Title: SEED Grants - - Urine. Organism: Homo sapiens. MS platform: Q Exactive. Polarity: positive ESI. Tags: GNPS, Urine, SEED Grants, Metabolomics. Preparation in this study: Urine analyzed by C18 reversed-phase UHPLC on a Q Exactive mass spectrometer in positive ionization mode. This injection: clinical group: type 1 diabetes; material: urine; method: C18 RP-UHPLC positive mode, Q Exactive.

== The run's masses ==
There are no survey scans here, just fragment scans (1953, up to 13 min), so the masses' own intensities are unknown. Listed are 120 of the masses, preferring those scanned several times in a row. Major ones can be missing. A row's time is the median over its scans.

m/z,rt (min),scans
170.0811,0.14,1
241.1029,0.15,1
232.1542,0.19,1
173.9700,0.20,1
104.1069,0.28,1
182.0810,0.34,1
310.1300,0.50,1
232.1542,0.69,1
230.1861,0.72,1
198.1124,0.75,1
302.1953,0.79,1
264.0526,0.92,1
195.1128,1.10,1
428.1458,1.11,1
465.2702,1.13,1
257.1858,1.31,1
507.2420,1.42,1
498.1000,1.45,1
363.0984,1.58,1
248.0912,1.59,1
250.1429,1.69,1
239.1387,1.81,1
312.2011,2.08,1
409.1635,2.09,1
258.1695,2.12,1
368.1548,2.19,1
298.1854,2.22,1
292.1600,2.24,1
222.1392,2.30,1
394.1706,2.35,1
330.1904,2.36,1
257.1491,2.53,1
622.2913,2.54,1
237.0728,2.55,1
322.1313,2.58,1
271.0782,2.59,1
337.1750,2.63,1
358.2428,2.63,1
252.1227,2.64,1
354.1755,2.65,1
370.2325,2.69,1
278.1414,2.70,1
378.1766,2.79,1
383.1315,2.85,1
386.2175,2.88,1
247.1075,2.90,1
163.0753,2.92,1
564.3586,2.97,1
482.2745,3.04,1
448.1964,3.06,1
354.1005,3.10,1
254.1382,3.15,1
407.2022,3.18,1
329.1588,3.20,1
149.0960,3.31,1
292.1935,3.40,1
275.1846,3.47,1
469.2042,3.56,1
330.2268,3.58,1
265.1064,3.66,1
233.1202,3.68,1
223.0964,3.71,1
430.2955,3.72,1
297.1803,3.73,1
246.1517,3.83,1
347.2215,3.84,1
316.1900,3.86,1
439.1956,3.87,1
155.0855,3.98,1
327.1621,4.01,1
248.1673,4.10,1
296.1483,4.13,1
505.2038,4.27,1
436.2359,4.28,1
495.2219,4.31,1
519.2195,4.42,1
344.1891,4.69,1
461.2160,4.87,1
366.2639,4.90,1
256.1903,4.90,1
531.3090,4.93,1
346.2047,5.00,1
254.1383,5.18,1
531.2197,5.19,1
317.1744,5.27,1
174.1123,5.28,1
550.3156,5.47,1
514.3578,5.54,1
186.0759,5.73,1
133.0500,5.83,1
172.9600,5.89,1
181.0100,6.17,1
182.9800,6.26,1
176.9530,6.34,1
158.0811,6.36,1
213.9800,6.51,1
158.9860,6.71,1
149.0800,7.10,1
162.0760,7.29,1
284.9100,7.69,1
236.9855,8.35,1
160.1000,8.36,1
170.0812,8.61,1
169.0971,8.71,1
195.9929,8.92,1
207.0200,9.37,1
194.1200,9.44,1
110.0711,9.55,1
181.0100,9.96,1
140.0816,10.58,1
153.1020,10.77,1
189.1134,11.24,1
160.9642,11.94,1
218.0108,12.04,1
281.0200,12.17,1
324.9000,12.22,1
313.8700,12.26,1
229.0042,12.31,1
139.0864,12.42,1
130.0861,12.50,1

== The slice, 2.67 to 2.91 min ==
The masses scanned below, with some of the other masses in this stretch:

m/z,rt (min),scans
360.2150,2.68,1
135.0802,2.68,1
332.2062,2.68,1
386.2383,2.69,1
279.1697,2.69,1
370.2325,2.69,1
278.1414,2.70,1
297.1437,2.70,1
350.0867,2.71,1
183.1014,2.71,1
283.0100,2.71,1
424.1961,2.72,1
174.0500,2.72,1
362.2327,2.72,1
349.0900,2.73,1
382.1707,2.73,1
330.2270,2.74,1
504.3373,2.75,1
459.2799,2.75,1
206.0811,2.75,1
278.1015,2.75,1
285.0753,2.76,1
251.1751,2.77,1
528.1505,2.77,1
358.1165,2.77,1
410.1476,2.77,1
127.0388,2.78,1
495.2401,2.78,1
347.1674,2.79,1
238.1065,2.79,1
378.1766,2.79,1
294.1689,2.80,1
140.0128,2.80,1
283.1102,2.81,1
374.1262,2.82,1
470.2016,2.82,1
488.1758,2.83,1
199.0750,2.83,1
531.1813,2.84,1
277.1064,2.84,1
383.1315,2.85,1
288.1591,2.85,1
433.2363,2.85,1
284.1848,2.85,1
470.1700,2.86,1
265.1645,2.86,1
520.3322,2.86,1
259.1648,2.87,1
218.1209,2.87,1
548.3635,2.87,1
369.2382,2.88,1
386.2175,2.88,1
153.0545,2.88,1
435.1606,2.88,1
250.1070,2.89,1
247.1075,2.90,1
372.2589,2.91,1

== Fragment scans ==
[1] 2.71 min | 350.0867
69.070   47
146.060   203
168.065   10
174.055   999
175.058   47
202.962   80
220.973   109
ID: C16H16NO8+; most likely C16H15NO8 as [M+H]+. No structure assigned. This scan alone may not settle the call. (p = 0.90).
Assigned peaks:
m/z 69.070 C5H9+
m/z 146.060 C9H8NO+
m/z 174.055 C10H8NO2+ (C6H8O6 lost)

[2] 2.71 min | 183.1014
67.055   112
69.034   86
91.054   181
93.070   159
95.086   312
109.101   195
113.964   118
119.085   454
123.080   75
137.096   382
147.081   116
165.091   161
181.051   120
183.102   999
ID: Ion formula C10H15O3+; adduct and structure open. (p = 1.00).
Assigned peaks:
m/z 67.055 C5H7+ (C5H8O3 lost)
m/z 69.034 C4H5O+ (C6H10O2 lost)
m/z 91.054 C7H7+ (C3H8O3 lost)
m/z 93.070 C7H9+ (C3H6O3 lost)
m/z 95.086 C7H11+ (C3H4O3 lost)
m/z 109.101 C8H13+ (C2H2O3 lost)
m/z 119.085 C9H11+ (CH2O2 + H2O lost)
m/z 123.080 C8H11O+ (C2H4O2 lost)
m/z 137.096 C9H13O+ (CH2O2 lost)
m/z 147.081 C10H11O+ (2 H2O lost)
m/z 165.091 C10H13O2+ (H2O lost)
m/z 183.102 C10H15O3+ (precursor)

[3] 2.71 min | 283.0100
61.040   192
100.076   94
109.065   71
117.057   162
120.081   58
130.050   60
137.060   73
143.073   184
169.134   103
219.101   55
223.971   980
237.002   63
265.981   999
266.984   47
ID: Tentative composition C11H12BrN2O2+. (p = 0.80).
Assigned peaks:
m/z 100.076 C5H10NO+ (C6H2BrNO lost)
m/z 109.065 C7H9O+ (C4H3BrN2O lost)
m/z 117.057 C8H7N+•
m/z 120.081 C8H10N+ (C3H2BrNO2 lost)
m/z 137.060 C8H9O2+ (C3H3BrN2 lost)
m/z 143.073 C10H9N+•
m/z 223.971 C9H7BrNO+ (C2H5NO lost)
m/z 237.002 C10H10BrN2+ (CH2O2 lost)
m/z 265.981 C11H9BrNO2+ (NH3 lost)

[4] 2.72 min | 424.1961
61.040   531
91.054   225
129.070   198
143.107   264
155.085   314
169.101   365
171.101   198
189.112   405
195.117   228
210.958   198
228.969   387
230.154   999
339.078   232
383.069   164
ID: Fragments with one fitting formula: 169.101 C13H13+, 155.085 C12H11+, 143.107 C8H15O2+, 129.070 C10H9+, 91.054 C7H7+.

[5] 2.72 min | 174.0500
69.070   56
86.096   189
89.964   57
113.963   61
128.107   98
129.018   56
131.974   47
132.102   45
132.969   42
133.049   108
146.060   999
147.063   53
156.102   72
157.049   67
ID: No annotation.

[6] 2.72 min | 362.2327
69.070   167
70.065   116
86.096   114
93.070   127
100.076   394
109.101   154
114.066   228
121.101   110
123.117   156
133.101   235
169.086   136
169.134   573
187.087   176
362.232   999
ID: Tentative composition C21H32NO4+. This spectrum alone may not be enough to confirm it. (p = 0.54).
Assigned peaks:
m/z 69.070 C5H9+
m/z 70.065 C4H8N+
m/z 86.096 C5H12N+
m/z 93.070 C7H9+
m/z 100.076 C5H10NO+
m/z 109.101 C8H13+
m/z 121.101 C9H13+
m/z 123.117 C9H15+
m/z 133.101 C10H13+
m/z 169.086 C9H13O3+ (C12H19NO lost)
m/z 362.232 C21H32NO4+ (precursor)

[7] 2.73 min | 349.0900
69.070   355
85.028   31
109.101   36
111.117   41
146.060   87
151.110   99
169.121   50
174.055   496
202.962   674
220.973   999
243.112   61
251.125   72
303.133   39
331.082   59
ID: C12H22NaO8S+; most likely C12H22O8S as [M+Na]+. No structure assigned. (p = 0.82).
Assigned peaks:
m/z 69.070 C5H9+
m/z 111.117 C8H15+
m/z 151.110 C8H16NaO+ (C4H6O7S lost)
m/z 169.121 C8H18NaO2+ (C4H4O6S lost)
m/z 202.962 C4H4NaO6S+ (C8H18O2 lost)
m/z 220.973 C4H6NaO7S+ (C8H16O lost)
m/z 251.125 C12H20NaO4+ (H2O4S lost)
m/z 331.082 C12H20NaO7S+ (H2O lost)

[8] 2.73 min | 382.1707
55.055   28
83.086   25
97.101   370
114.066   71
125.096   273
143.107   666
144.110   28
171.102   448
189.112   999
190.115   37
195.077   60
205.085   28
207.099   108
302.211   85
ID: C15H28NO10+; most likely C15H24O10 as [M+NH4]+. No structure assigned. (p = 0.97).
Assigned peaks:
m/z 97.101 C7H13+
m/z 125.096 C8H13O+
m/z 143.107 C8H15O2+
m/z 171.102 C9H15O3+
m/z 189.112 C9H17O4+ (C6H11NO6 lost)

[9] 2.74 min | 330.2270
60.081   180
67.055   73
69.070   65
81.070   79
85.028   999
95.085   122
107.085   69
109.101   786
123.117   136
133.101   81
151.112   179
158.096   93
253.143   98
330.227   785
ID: Fragments are those of a acylcarnitine. Mass fits CAR 10:1;O, C17H31NO5, as [M+H]+. The places of the oxygens and of any double bond are not determined.
Assigned peaks:
m/z 60.081 C3H10N+
m/z 67.055 C5H7+
m/z 69.070 C5H9+
m/z 81.070 C6H9+
m/z 85.028 C4H5O2+
m/z 95.085 C7H11+
m/z 107.085 C8H11+
m/z 109.101 C8H13+
m/z 123.117 C9H15+
m/z 133.101 C10H13+
m/z 151.112 C10H15O+ (C7H17NO4 lost)
m/z 158.096 C11H12N+
m/z 253.143 C14H21O4+
m/z 330.227 C17H32NO5+ (precursor)

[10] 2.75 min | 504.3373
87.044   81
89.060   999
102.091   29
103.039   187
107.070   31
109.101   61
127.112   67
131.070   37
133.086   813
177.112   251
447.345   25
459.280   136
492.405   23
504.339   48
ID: [M+NH4]+ of C22H46O11; best candidate, uncertain: CCOCCOCCOCCOCCOCCOCCOCCOCCOCCOCCO. (p = 0.63). Class: Organooxygen compounds.
Assigned peaks:
m/z 87.044 C4H7O2+
m/z 89.060 C4H9O2+
m/z 103.039 C4H7O3+
m/z 109.101 C8H13+
m/z 127.112 C8H15O+
m/z 133.086 C6H13O3+
m/z 177.112 C8H17O4+
m/z 459.280 C20H43O11+ (C2H7N lost)
m/z 504.339 C22H50NO11+ (precursor)
Chance of each structure for C22H46O11 [M+NH4]+:
CCOCCOCCOCCOCCOCCOCCOCCOCCOCCOCCO, p=0.63
OCCOCCOCCOCCOCCCCOCCOCCOCCOCCOCCO, p=0.03
something else, p=0.34

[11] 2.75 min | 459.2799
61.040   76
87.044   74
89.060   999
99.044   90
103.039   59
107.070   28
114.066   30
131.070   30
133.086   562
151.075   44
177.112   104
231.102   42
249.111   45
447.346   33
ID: [M+H]+ of C20H42O11, probably decaethylene glycol, OCCOCCOCCOCCOCCOCCOCCOCCOCCOCCO. (p = 0.89).
Assigned peaks:
m/z 87.044 C4H7O2+
m/z 89.060 C4H9O2+ from *CCOCCO
m/z 99.044 C5H7O2+
m/z 103.039 C4H7O3+
m/z 133.086 C6H13O3+ from *CCOCCOCCO
m/z 151.075 C9H11O2+
m/z 177.112 C8H17O4+ from *CCOCCOCCOCCO
m/z 231.102 C14H15O3+
Chance of each structure for C20H42O11 [M+H]+:
decaethylene glycol, OCCOCCOCCOCCOCCOCCOCCOCCOCCOCCO, p=0.89
something else, p=0.11

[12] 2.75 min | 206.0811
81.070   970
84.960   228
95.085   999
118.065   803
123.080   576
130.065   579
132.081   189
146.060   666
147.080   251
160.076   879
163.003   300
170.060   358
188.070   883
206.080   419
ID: [M+H]+ of C11H11NO3, probably Indolelactic acid, O=C(O)C(O)Cc1c[nH]c2ccccc12. (p = 0.79).
Assigned peaks:
m/z 81.070 C6H9+ (C5H3NO3 lost)
m/z 118.065 C8H8N+ from *c1c[nH]c2ccccc12
m/z 123.080 C8H11O+ (C3HNO2 lost)
m/z 130.065 C9H8N+ indolylmethyl (quinolinium)
m/z 132.081 C9H10N+ from *Cc1c[nH]c2ccccc12
m/z 146.060 C9H8NO+ (C2H4O2 lost)
m/z 147.080 C10H11O+ (CHNO2 lost)
m/z 160.076 C10H10NO+ (CH2O2 lost)
m/z 170.060 C11H8NO+ (2 H2O lost)
m/z 188.070 C11H10NO2+ (H2O lost)
m/z 206.080 C11H12NO3+ (precursor)
Chance of each structure for C11H11NO3 [M+H]+:
Indolelactic acid, O=C(O)C(O)Cc1c[nH]c2ccccc12, p=0.79
something else, p=0.21

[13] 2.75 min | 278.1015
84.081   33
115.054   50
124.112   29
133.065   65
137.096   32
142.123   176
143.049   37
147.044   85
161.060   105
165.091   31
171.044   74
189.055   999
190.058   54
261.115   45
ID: Tentative composition C14H16NO5+. (p = 0.77).
Assigned peaks:
m/z 115.054 C9H7+ (C5H9NO5 lost)
m/z 133.065 C9H9O+ (C5H7NO4 lost)
m/z 147.044 C9H7O2+ (C5H9NO3 lost)
m/z 161.060 C10H9O2+ (C4H7NO3 lost)
m/z 171.044 C11H7O2+ (C3H9NO3 lost)
m/z 189.055 C11H9O3+ (C3H7NO2 lost)

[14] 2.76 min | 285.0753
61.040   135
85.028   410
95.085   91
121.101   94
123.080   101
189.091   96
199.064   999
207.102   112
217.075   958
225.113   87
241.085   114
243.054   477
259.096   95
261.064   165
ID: Reads as metal adduct ion. (p = 0.55)

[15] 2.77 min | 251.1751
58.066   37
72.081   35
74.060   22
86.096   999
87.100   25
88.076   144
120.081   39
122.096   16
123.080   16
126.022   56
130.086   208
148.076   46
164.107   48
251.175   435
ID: Lidocaine-N-Oxide, C14H22N2O2, [M+H]+, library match (level 2). SMILES CC[N+]([O-])(CC)CC(=O)Nc1c(C)cccc1C No standard was run, so an isomer is possible.
Assigned peaks:
m/z 58.066 C3H8N+ (C11H15NO2 lost)
m/z 72.081 C4H10N+ (C10H13NO2 lost)
m/z 74.060 C3H8NO+ (C11H15NO lost)
m/z 86.096 C5H12N+ (C9H11NO2 lost)
m/z 88.076 C4H10NO+ from *[N+]([O-])(CC)CC
m/z 120.081 C8H10N+ from *Nc1c(C)cccc1C
m/z 122.096 C8H12N+ from *Nc1c(C)cccc1C
m/z 130.086 C6H12NO2+ from *C(=O)C[N+]([O-])(CC)CC
m/z 148.076 C9H10NO+ from *C(=O)Nc1c(C)cccc1C
m/z 164.107 C10H14NO+ from *CC(=O)Nc1c(C)cccc1C
m/z 251.175 C14H23N2O2+ (precursor)

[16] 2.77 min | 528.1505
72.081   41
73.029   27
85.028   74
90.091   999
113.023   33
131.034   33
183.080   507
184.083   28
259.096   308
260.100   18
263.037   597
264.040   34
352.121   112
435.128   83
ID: Fragments with one fitting formula: 90.091 C4H12NO+, 85.028 C4H5O2+.

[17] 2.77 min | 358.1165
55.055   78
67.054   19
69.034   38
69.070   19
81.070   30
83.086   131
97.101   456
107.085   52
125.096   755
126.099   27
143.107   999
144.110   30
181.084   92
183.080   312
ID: Fragments with one fitting formula: 143.107 C8H15O2+, 125.096 C8H13O+, 107.085 C8H11+, 97.101 C7H13+, 83.086 C6H11+, 55.055 C4H7+.

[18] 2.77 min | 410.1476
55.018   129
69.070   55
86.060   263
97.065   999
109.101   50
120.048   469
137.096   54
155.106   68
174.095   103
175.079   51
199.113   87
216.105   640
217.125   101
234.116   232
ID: C16H28NO9S+; most likely C16H27NO9S as [M+H]+. No structure assigned. (p = 0.95). Class: Fatty Acyls.
Assigned peaks:
m/z 55.018 C3H3O+
m/z 69.070 C5H9+
m/z 86.060 C4H8NO+
m/z 97.065 C6H9O+
m/z 109.101 C8H13+
m/z 120.048 C4H10NOS+
m/z 137.096 C9H13O+
m/z 155.106 C9H15O2+
m/z 174.095 C8H16NOS+
m/z 175.079 C8H15O2S+
m/z 216.105 C10H18NO2S+ (C6H10O7 lost)
m/z 217.125 C11H21O2S+ (C5H7NO7 lost)
m/z 234.116 C10H20NO3S+ (C6H8O6 lost)

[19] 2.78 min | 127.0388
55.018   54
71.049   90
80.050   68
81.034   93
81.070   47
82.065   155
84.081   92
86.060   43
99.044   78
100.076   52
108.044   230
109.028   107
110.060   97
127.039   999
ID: Losses from the precursor: H2O to 109.028, CO to 99.044, CH2O2 to 81.034. Fragments with one fitting formula: 109.028 C6H5O2+, 99.044 C5H7O2+, 81.034 C5H5O+, 71.049 C4H7O+, 55.018 C3H3O+.

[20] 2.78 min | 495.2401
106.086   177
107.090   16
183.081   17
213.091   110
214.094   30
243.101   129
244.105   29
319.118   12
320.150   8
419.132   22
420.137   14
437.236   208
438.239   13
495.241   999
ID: Tentative composition C20H40NaO12+. This scan alone may not settle the call. (p = 0.77).
Assigned peaks:
m/z 183.081 C13H11O+
m/z 213.091 C14H13O2+
m/z 243.101 C15H15O3+
m/z 437.236 C18H38NaO10+ (C2H2O2 lost)
m/z 495.241 C20H40NaO12+ (precursor)

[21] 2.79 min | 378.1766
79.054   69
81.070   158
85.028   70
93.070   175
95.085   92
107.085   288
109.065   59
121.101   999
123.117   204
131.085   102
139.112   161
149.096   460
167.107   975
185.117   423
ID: Level 3: related to the [M+NH4]+ ion of [(2S,3R,4S,5S,6R)-3,4,5-trihydroxy-6-(hydroxymethyl)oxan-2-yl] (2E,6E)-8-hydroxy-2,6-dimethylocta-2,6-dienoate, CC(=CCO)CCC=C(C)C(=O)OC1OC(CO)C(O)C(O)C1O, with +O -H2 (+13.9793 Da). Likely C16H24O9, observed as [M+NH4]+. The link is tentative.
Assigned peaks:
m/z 79.054 C6H7+
m/z 81.070 C6H9+
m/z 85.028 C4H5O2+
m/z 93.070 C7H9+
m/z 95.085 C7H11+
m/z 107.085 C8H11+
m/z 109.065 C7H9O+
m/z 121.101 C9H13+
m/z 123.117 C9H15+
m/z 131.085 C10H11+
m/z 139.112 C9H15O+
m/z 149.096 C10H13O+
m/z 167.107 C10H15O2+
m/z 185.117 C10H17O3+ (C6H11NO6 lost)

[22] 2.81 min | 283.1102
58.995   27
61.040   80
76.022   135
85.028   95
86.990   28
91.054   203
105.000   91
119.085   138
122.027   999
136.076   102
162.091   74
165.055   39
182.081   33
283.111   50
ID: C13H19N2O3S+; most likely C13H18N2O3S as [M+H]+. No structure assigned. (p = 0.70). Class: Carboxylic acids and derivatives.
Assigned peaks:
m/z 76.022 C2H6NS+
m/z 85.028 C4H5O2+ (C9H14N2OS lost)
m/z 91.054 C7H7+ (C6H12N2O3S lost)
m/z 105.000 C3H5O2S+ (C10H14N2O lost)
m/z 119.085 C9H11+ (C4H8N2O3S lost)
m/z 122.027 C3H8NO2S+ (C10H11NO lost)
m/z 136.076 C8H10NO+ (C5H9NO2S lost)
m/z 162.091 C10H12NO+ (C3H7NO2S lost)
m/z 283.111 C13H19N2O3S+ (precursor)
Chance of each structure for C13H18N2O3S [M+H]+:
CC(Cc1ccccc1)NC(=O)NC(CS)C(=O)O (in silico), p=0.11
something else, p=0.89

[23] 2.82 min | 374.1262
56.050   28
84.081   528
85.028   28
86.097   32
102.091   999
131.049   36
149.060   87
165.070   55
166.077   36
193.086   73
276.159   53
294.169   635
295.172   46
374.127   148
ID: C16H24NO7S+; most likely C16H23NO7S as [M+H]+. No structure assigned. (p = 0.94).
Assigned peaks:
m/z 84.081 C5H10N+
m/z 102.091 C5H12NO+
m/z 149.060 C9H9O2+
m/z 165.070 C13H9+
m/z 193.086 C11H13O3+ (C5H11NO4S lost)
m/z 276.159 C16H22NO3+ (H2O4S lost)
m/z 294.169 C16H24NO4+ (SO3 lost)
m/z 374.127 C16H24NO7S+ (precursor)
Chance of each structure for C16H23NO7S [M+H]+:
O=C(CCCCc1ccc(O)c(OS(=O)(=O)O)c1)N1CCC(O)CC1, p=0.46
O=C(CCCCc1ccc(O)c(OS(=O)(=O)O)c1)N1CCCC(O)C1 (in silico), p=0.03
something else, p=0.51

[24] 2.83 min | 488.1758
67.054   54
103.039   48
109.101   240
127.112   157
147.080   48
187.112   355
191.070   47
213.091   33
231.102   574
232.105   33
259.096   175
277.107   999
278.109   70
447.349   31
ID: C21H30NO12+; most likely C21H26O12 as [M+NH4]+. No structure assigned. (p = 0.93).
Assigned peaks:
m/z 67.054 C5H7+
m/z 103.039 C4H7O3+
m/z 109.101 C8H13+
m/z 127.112 C8H15O+
m/z 147.080 C10H11O+
m/z 187.112 C13H15O+
m/z 191.070 C11H11O3+
m/z 231.102 C14H15O3+
m/z 259.096 C15H15O4+
m/z 277.107 C15H17O5+

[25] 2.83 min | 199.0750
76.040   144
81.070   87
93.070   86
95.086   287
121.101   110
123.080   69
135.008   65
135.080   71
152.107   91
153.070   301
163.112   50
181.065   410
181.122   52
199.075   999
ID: Ion formula C13H11O2+; adduct and structure open.

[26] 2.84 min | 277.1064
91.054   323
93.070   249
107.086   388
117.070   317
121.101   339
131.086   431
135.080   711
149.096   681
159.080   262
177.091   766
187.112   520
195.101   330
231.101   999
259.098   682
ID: Ion formula C15H17O5+; adduct and structure open. (p = 0.95).
Assigned peaks:
m/z 91.054 C7H7+ (C8H10O5 lost)
m/z 93.070 C7H9+ (C8H8O5 lost)
m/z 107.086 C8H11+ (C7H6O5 lost)
m/z 117.070 C9H9+ (C6H8O5 lost)
m/z 121.101 C9H13+ (C6H4O5 lost)
m/z 131.086 C10H11+ (C5H6O5 lost)
m/z 135.080 C9H11O+ (C6H6O4 lost)
m/z 149.096 C10H13O+ (C5H4O4 lost)
m/z 159.080 C11H11O+ (C4H6O4 lost)
m/z 177.091 C11H13O2+ (C4H4O3 lost)
m/z 187.112 C13H15O+ (C2H2O4 lost)
m/z 195.101 C11H15O3+ (C4H2O2 lost)
m/z 231.101 C14H15O3+ (CH2O2 lost)

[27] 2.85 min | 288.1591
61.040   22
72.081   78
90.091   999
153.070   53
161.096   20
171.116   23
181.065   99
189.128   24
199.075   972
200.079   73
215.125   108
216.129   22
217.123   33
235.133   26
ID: C17H22NO3+; most likely C17H21NO3 as [M+H]+. No structure assigned. (p = 0.94). Class: Benzene and substituted derivatives.
Assigned peaks:
m/z 72.081 C4H10N+
m/z 90.091 C4H12NO+ (C13H10O2 lost)
m/z 153.070 C12H9+ (C5H13NO3 lost)
m/z 199.075 C13H11O2+ (C4H11NO lost)

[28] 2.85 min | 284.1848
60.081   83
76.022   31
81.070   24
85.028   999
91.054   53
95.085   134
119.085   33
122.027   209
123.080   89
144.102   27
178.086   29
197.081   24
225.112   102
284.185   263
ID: Fragments are those of a acylcarnitine. Mass fits CAR 8:2, C15H25NO4, as [M+H]+. Double-bond position and branching are not determined.
Assigned peaks:
m/z 60.081 C3H10N+
m/z 85.028 C4H5O2+ (C11H21NO2 lost)
m/z 91.054 C7H7+ (C8H19NO4 lost)
m/z 95.085 C7H11+ (C8H15NO4 lost)
m/z 123.080 C8H11O+ (C7H15NO3 lost)
m/z 225.112 C12H17O4+ (C3H9N lost)
m/z 284.185 C15H26NO4+ (precursor)

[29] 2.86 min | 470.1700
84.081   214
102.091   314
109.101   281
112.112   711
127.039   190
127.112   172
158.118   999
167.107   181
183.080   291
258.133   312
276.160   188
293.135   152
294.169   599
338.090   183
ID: Fragments with one fitting formula: 158.118 C8H16NO2+, 127.112 C8H15O+, 127.039 C6H7O3+, 112.112 C7H14N+, 109.101 C8H13+, 102.091 C5H12NO+, 84.081 C5H10N+.

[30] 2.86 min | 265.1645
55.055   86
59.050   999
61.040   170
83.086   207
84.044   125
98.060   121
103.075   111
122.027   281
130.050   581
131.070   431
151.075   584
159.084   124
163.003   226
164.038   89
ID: C12H25O6+; most likely C12H24O6 as [M+H]+. No structure assigned. (p = 0.95).
Assigned peaks:
m/z 55.055 C4H7+
m/z 59.050 C3H7O+
m/z 83.086 C6H11+ (C6H14O6 lost)
m/z 103.075 C5H11O2+ (C7H14O4 lost)
m/z 131.070 C6H11O3+ (C6H14O3 lost)
m/z 151.075 C9H11O2+
Chance of each structure for C12H24O6 [M+H]+:
2-[2-(2-hydroxypropoxy)propoxy]propyl 2-hydroxypropanoate, CC(O)COC(C)COC(C)COC(=O)C(C)O, p=0.09
CC(O)COC(C)COC(C)COC(C)C(=O)O (in silico), p=0.09
something else, p=0.82

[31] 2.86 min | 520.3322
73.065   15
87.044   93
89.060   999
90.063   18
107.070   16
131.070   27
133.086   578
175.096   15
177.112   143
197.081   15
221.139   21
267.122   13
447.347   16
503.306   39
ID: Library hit: undecaethylene glycol; C22H46O12; [M+NH4]+; OCCOCCOCCOCCOCCOCCOCCOCCOCCOCCOCCO. Belongs to Organic oxygen compounds > Organooxygen compounds.
Assigned peaks:
m/z 73.065 C4H9O+
m/z 87.044 C4H7O2+
m/z 89.060 C4H9O2+ from *CCOCCO
m/z 131.070 C6H11O3+
m/z 133.086 C6H13O3+ from *CCOCCOCCO
m/z 175.096 C8H15O4+
m/z 177.112 C8H17O4+ from *CCOCCOCCOCCO
m/z 221.139 C10H21O5+ from *CCOCCOCCOCCOCCO
m/z 503.306 C22H47O12+ (NH3 lost)

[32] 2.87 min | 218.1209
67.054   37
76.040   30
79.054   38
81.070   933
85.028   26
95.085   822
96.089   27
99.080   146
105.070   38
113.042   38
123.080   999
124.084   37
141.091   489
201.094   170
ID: Tentative composition C10H20NO2S+. (p = 0.68).
Assigned peaks:
m/z 81.070 C6H9+ (C4H11NO2S lost)
m/z 95.085 C7H11+ (C3H9NO2S lost)
m/z 99.080 C6H11O+ (C4H9NOS lost)
m/z 123.080 C8H11O+
m/z 141.091 C8H13O2+ (C2H7NS lost)
m/z 201.094 C10H17O2S+ (NH3 lost)

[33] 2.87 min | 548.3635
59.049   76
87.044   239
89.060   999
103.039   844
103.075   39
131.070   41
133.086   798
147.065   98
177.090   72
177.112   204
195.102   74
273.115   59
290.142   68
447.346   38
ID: C24H54NO12+; most likely C24H50O12 as [M+NH4]+. No structure assigned. (p = 0.93). Class: Organooxygen compounds.
Assigned peaks:
m/z 59.049 C3H7O+
m/z 87.044 C4H7O2+
m/z 89.060 C4H9O2+
m/z 103.039 C4H7O3+
m/z 131.070 C6H11O3+
m/z 133.086 C6H13O3+
m/z 147.065 C6H11O4+
m/z 177.090 C11H13O2+
m/z 177.112 C8H17O4+
m/z 195.102 C11H15O3+

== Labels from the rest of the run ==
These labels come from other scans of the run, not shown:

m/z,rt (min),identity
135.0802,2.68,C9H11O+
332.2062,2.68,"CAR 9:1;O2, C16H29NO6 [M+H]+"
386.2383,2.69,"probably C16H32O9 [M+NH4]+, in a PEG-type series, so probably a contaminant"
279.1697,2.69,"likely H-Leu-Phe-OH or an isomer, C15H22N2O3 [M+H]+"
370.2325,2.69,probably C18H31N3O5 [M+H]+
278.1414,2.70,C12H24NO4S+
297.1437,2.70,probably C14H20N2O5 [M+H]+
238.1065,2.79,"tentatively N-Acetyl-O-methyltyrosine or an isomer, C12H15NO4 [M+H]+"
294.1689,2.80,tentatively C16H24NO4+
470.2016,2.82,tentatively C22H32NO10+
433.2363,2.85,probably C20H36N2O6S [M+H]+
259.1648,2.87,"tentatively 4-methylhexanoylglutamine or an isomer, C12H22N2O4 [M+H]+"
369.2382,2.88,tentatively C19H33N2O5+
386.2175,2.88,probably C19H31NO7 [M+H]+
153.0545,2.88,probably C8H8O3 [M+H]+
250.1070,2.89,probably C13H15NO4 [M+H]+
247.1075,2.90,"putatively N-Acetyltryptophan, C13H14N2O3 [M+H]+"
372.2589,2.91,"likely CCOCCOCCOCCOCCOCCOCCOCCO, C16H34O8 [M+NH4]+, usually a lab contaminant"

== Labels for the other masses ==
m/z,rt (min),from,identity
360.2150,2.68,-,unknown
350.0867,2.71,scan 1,probably C16H15NO8 [M+H]+
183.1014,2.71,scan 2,C10H15O3+
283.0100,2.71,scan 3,tentatively C11H12BrN2O2+
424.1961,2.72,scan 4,unknown
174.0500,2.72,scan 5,unknown
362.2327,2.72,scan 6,tentatively C21H32NO4+
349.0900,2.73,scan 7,probably C12H22O8S [M+Na]+
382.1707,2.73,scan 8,probably C15H24O10 [M+NH4]+
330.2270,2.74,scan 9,"CAR 10:1;O, C17H31NO5 [M+H]+"
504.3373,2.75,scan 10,"tentatively CCOCCOCCOCCOCCOCCOCCOCCOCCOCCOCCO, C22H46O11 [M+NH4]+, usually a lab contaminant"
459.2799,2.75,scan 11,"likely decaethylene glycol, C20H42O11 [M+H]+, usually a lab contaminant"
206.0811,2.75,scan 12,"likely Indolelactic acid, C11H11NO3 [M+H]+"
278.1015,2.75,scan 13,tentatively C14H16NO5+
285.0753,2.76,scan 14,probably a metal adduct ion
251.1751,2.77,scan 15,"putatively Lidocaine-N-Oxide, C14H22N2O2 [M+H]+"
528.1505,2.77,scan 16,unknown
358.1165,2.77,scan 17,unknown
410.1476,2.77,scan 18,probably C16H27NO9S [M+H]+
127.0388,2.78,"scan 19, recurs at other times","unknown (perhaps background, or a peak's tail)"
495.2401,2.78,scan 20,tentatively C20H40NaO12+
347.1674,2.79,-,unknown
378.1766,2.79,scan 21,probably C16H24O9 [M+NH4]+
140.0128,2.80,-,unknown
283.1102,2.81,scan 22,probably C13H18N2O3S [M+H]+
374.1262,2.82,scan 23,probably C16H23NO7S [M+H]+
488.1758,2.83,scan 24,probably C21H26O12 [M+NH4]+
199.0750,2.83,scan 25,probably C13H11O2+
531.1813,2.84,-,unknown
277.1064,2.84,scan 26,C15H17O5+
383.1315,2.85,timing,probably [M+Na]+ of the molecule that gives 378.1766 (C16H24O9)
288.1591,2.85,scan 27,probably C17H21NO3 [M+H]+
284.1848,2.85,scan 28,"CAR 8:2, C15H25NO4 [M+H]+"
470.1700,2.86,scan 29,unknown
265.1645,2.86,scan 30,probably C12H24O6 [M+H]+
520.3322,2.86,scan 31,"putatively undecaethylene glycol, C22H46O12 [M+NH4]+, usually a lab contaminant"
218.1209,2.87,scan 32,tentatively C10H20NO2S+
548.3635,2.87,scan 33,"probably C24H50O12 [M+NH4]+, in a PEG-type series, so probably a contaminant"
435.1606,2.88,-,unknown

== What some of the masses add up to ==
- At 2.79 min, 2 masses probably come from one molecule, C16H24O9: 378.1766 [M+NH4]+ and 383.1315 [M+Na]+.